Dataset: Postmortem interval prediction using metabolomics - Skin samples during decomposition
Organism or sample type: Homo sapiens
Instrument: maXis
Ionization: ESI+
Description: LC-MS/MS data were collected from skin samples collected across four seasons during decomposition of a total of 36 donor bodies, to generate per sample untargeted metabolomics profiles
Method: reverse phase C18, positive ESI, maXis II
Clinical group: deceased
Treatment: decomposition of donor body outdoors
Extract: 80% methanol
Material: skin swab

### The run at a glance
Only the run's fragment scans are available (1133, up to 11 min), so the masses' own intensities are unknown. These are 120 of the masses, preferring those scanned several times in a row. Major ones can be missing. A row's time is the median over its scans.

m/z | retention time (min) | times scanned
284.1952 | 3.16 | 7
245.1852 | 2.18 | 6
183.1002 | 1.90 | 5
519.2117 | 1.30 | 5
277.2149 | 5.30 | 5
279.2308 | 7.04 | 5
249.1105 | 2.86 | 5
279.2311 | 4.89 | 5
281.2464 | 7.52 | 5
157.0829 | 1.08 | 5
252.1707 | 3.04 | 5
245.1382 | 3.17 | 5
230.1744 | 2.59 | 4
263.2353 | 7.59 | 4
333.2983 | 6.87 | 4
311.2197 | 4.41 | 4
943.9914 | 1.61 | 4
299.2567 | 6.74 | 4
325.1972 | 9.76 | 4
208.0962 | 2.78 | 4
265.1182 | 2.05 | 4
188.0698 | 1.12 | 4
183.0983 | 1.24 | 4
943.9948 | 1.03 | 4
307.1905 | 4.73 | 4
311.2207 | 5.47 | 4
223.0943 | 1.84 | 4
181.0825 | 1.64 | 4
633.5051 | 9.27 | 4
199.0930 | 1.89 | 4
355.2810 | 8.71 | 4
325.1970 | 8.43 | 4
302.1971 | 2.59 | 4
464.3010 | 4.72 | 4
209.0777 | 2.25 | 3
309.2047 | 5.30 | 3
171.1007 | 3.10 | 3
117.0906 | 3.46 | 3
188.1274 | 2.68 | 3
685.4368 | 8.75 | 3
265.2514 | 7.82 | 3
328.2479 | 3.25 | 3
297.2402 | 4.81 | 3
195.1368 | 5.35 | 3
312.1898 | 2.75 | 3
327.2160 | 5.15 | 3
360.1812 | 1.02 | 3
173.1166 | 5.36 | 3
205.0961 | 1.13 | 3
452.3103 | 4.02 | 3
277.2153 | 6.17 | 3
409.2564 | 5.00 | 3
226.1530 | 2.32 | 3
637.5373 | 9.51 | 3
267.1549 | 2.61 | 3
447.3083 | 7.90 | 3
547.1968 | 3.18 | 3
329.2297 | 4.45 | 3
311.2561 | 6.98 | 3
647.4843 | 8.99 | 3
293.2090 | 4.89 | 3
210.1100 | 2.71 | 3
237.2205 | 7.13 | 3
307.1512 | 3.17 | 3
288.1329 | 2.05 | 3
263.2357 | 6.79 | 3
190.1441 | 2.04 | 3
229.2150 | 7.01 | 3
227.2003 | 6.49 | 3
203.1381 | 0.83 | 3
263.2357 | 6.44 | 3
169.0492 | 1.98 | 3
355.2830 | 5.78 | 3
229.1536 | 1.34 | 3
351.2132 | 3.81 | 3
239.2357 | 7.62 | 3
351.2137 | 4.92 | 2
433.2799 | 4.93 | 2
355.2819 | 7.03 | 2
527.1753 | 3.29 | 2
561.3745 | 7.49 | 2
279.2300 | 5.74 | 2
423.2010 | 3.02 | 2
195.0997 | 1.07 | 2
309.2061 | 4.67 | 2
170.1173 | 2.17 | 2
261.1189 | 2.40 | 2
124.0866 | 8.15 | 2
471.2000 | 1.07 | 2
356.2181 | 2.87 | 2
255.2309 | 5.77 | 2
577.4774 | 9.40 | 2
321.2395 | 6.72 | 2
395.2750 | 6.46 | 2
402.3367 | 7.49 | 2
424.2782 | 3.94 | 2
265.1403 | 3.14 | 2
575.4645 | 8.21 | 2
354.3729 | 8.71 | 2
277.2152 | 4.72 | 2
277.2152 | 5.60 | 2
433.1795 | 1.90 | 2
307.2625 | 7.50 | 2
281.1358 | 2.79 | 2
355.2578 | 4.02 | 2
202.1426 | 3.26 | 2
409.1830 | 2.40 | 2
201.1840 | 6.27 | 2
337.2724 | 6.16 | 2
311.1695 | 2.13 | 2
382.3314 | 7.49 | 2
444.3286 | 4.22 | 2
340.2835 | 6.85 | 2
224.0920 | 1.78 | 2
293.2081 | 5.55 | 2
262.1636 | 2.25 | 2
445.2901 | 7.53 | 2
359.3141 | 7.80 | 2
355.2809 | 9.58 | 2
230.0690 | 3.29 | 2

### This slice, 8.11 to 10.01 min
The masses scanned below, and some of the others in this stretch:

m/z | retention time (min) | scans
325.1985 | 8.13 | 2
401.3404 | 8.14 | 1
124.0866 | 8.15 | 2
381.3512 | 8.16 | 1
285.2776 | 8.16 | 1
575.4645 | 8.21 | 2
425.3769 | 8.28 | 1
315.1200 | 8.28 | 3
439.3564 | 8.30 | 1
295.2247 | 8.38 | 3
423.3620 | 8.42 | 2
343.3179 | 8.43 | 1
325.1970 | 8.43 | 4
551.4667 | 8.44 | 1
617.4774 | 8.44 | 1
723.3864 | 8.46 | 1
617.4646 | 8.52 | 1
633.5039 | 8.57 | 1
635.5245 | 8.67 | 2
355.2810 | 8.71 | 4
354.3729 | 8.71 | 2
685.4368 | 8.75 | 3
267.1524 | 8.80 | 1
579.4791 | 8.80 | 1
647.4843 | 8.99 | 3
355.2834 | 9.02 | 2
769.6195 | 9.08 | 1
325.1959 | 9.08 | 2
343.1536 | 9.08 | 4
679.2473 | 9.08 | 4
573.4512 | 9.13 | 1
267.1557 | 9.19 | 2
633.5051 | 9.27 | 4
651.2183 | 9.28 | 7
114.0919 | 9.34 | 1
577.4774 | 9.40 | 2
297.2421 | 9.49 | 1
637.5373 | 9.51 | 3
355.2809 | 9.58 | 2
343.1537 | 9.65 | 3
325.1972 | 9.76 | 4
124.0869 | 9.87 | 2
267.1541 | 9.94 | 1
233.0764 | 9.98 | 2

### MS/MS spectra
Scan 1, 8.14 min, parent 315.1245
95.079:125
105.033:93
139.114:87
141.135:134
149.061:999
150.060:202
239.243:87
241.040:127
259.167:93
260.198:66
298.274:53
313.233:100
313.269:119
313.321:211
Ion formula C18H19O5+; adduct and structure open. A better scan would help confirm this.

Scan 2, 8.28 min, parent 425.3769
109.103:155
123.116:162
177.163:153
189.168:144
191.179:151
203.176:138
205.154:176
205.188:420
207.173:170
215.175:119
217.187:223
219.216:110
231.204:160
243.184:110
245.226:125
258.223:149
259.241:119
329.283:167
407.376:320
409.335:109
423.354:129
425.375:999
Best ion formula, uncertain: C30H49O+.

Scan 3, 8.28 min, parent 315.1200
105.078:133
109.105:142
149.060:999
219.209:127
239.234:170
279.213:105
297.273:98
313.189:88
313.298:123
C16H20NaO5+; most likely C16H20O5 as [M+Na]+. No structure assigned. A better scan would help confirm this.
Peak formulas, by exact mass: 149.060: C9H9O2+
Possible structures for C16H20O5 [M+Na]+ (probability): 2-[2-(2-prop-2-ynoxyethoxy)ethoxy]ethyl benzoate, C#CCOCCOCCOCCOC(=O)c1ccccc1, p=27%; not listed, p=73%

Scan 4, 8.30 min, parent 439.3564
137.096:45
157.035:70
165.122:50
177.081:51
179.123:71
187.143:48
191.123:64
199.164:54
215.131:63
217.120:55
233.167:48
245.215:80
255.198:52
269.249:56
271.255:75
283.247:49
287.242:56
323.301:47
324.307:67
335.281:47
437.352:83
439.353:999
Best ion formula, uncertain: C30H47O2+. A better scan would help confirm this.

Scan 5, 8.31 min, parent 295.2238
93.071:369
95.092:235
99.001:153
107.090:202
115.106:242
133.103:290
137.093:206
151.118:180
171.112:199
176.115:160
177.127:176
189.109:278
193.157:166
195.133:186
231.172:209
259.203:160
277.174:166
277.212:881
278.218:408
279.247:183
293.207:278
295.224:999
Best ion formula, uncertain: C18H31O3+. A better scan would help confirm this. Much of the strong signal is not assigned to this ion.

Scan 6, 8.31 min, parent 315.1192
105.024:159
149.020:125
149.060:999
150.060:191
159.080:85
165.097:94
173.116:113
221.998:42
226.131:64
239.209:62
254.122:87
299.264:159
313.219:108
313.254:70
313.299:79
Tentatively Diethylene glycol dibenzoate, O=C(OCCOCCOC(=O)c1ccccc1)c1ccccc1 (C18H18O5, [M+H]+).
Peak formulas, by exact mass: 159.080: C11H11O+; 149.060: C9H9O2+
Possible structures for C18H18O5 [M+H]+ (probability): Diethylene glycol dibenzoate, O=C(OCCOCCOC(=O)c1ccccc1)c1ccccc1, p=63%; not listed, p=37%

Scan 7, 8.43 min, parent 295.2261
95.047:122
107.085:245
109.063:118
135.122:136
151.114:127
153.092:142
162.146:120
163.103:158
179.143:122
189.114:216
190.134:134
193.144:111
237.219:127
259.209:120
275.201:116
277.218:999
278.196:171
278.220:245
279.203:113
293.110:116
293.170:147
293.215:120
Ion formula C18H31O3+; adduct and structure open.

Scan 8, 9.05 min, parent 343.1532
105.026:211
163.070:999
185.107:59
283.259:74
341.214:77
Ion formula C20H23O5+; adduct and structure open. A better scan would help confirm this. Much of the strong signal is not assigned to this ion.

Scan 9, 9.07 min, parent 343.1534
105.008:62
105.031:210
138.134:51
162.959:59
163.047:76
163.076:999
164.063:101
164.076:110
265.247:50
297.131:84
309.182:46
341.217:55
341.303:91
Likely Di(propylene glycol) dibenzoate, CC(COCC(C)OC(=O)c1ccccc1)OC(=O)c1ccccc1 (C20H22O5, [M+H]+). A better scan would help confirm this.
Peak formulas, by exact mass: 163.076: C10H11O2+ (*CC(C)OC(=O)c1ccccc1)
Possible structures for C20H22O5 [M+H]+ (probability): Di(propylene glycol) dibenzoate, CC(COCC(C)OC(=O)c1ccccc1)OC(=O)c1ccccc1, p=71%; 3-(3-benzoyloxypropoxy)propyl benzoate, O=C(OCCCOCCCOC(=O)c1ccccc1)c1ccccc1, p=9%; 2-(2-benzoyloxypropoxy)propyl benzoate, CC(COC(=O)c1ccccc1)OCC(C)OC(=O)c1ccccc1, p=7%; not listed, p=13%

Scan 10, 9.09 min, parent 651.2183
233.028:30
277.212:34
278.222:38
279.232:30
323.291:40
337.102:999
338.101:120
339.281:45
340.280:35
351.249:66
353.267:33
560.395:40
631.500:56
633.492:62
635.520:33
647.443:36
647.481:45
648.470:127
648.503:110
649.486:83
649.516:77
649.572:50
Best ion formula, uncertain: C36H36NaO10+.

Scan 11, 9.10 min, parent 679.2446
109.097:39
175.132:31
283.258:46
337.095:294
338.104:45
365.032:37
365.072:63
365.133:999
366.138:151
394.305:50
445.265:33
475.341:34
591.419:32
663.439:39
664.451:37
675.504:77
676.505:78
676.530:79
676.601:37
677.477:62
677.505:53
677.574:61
No confident match or formula.

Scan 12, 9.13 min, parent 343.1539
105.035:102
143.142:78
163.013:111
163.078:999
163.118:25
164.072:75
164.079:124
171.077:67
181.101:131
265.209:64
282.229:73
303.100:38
Ion formula C20H23O5+; adduct and structure open. A better scan would help confirm this. Much of the strong signal is not assigned to this ion.

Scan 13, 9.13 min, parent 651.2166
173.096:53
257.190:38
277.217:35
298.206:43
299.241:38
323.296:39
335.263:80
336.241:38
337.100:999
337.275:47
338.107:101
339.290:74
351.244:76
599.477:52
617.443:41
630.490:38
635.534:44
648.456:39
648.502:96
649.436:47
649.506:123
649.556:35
Ion formula C36H36NaO10+; adduct and structure open. A better scan would help confirm this.
Peak formulas, by exact mass: 173.096: C12H13O+

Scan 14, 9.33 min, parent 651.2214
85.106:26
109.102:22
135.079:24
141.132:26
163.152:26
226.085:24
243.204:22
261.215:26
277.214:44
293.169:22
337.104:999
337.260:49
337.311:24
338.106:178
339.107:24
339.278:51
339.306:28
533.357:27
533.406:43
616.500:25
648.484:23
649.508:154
Ion formula C36H36NaO10+; adduct and structure open. A better scan would help confirm this.

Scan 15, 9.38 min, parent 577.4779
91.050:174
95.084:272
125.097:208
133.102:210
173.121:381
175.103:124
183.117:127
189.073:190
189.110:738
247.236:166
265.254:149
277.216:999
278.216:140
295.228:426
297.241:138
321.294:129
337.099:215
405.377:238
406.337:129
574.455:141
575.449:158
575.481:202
Ion formula C36H65O5+; adduct and structure open. A better scan would help confirm this.

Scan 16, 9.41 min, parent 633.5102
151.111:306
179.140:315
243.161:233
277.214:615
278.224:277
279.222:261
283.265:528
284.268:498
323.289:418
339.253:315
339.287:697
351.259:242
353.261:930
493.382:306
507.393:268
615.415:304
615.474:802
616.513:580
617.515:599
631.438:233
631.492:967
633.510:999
Best ion formula, uncertain: C34H69N2O8+. A better scan would help confirm this.
Peak formulas, by exact mass: 633.510: precursor; 507.393: C27H55O8+; 493.382: C25H53N2O7+; 339.287: C21H39O3+; 339.253: C20H35O4+; 283.265: C18H35O2+; 243.161: C13H23O4+; 179.140: C7H19N2O3+; 151.111: C10H15O+
Possible structures for C34H68N2O8 [M+H]+ (probability): rhizochalin, CC(N)C(O)CCCCCCCC(=O)CCCCCCCCCCCCCCC(OC1OC(CO)C(O)C(O)C1O)C(C)N, p=30%; CC(N)C(O)CCCCCCCCCCCCCCC(=O)CCCCCCCC(OC1OC(CO)C(O)C(O)C1O)C(C)N, p=3%; not listed, p=67%

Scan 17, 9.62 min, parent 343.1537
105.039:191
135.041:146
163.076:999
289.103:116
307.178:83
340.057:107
Best ion formula, uncertain: C20H23O5+.
Peak formulas, by exact mass: 163.076: C10H11O2+
Possible structures for C20H22O5 [M+H]+ (probability): Di(propylene glycol) dibenzoate, CC(COCC(C)OC(=O)c1ccccc1)OC(=O)c1ccccc1, p=30%; oleiferin C, CC(Cc1ccc2c(c1)OCO2)C(C)C(O)c1ccc2c(c1)OCO2, p=4%; not listed, p=66%

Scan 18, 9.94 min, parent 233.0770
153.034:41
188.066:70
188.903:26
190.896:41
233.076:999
Best ion formula, uncertain: C11H14NaO4+. This ion alone may not settle the call.

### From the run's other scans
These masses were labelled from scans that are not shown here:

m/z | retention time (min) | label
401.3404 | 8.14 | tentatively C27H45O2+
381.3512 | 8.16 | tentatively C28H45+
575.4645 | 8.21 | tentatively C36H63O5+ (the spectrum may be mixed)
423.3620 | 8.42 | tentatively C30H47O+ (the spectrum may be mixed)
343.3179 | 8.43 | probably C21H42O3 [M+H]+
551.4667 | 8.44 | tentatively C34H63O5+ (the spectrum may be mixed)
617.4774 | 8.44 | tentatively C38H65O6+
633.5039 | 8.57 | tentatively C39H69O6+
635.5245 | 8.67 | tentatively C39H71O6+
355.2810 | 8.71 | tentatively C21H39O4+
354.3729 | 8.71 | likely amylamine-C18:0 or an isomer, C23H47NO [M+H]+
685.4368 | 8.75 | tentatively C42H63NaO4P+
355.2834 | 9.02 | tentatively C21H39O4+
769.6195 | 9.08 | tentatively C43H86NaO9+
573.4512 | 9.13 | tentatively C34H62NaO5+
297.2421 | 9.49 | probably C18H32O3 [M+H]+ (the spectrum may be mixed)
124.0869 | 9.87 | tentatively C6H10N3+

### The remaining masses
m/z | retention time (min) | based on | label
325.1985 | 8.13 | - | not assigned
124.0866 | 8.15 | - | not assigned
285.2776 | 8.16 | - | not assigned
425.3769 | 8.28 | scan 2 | tentatively C30H49O+
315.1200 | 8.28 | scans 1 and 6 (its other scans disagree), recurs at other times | tentatively Diethylene glycol dibenzoate, C18H18O5 [M+H]+, usually a lab contaminant (perhaps background, or a peak's tail)
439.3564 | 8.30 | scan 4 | tentatively C30H47O2+
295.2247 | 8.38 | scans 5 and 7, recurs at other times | tentatively C18H31O3+ (the spectrum may be mixed) (perhaps background, or a peak's tail)
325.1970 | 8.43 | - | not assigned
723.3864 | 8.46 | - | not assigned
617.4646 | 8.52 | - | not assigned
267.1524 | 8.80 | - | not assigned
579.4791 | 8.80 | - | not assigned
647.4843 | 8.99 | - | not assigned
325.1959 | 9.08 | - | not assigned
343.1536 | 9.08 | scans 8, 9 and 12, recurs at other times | likely Di(propylene glycol) dibenzoate, C20H22O5 [M+H]+, usually a lab contaminant (perhaps background, or a peak's tail)
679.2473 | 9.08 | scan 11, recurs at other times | not assigned (perhaps background, or a peak's tail)
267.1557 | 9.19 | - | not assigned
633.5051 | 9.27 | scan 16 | tentatively C34H69N2O8+
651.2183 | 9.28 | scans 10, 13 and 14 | tentatively C36H36NaO10+
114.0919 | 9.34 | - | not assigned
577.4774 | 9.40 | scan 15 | probably C36H65O5+
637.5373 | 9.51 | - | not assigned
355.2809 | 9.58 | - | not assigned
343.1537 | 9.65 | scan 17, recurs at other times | tentatively C20H23O5+ (perhaps background, or a peak's tail)
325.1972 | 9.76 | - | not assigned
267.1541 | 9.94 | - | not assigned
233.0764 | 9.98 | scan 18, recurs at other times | tentatively C11H14NaO4+ (perhaps background, or a peak's tail)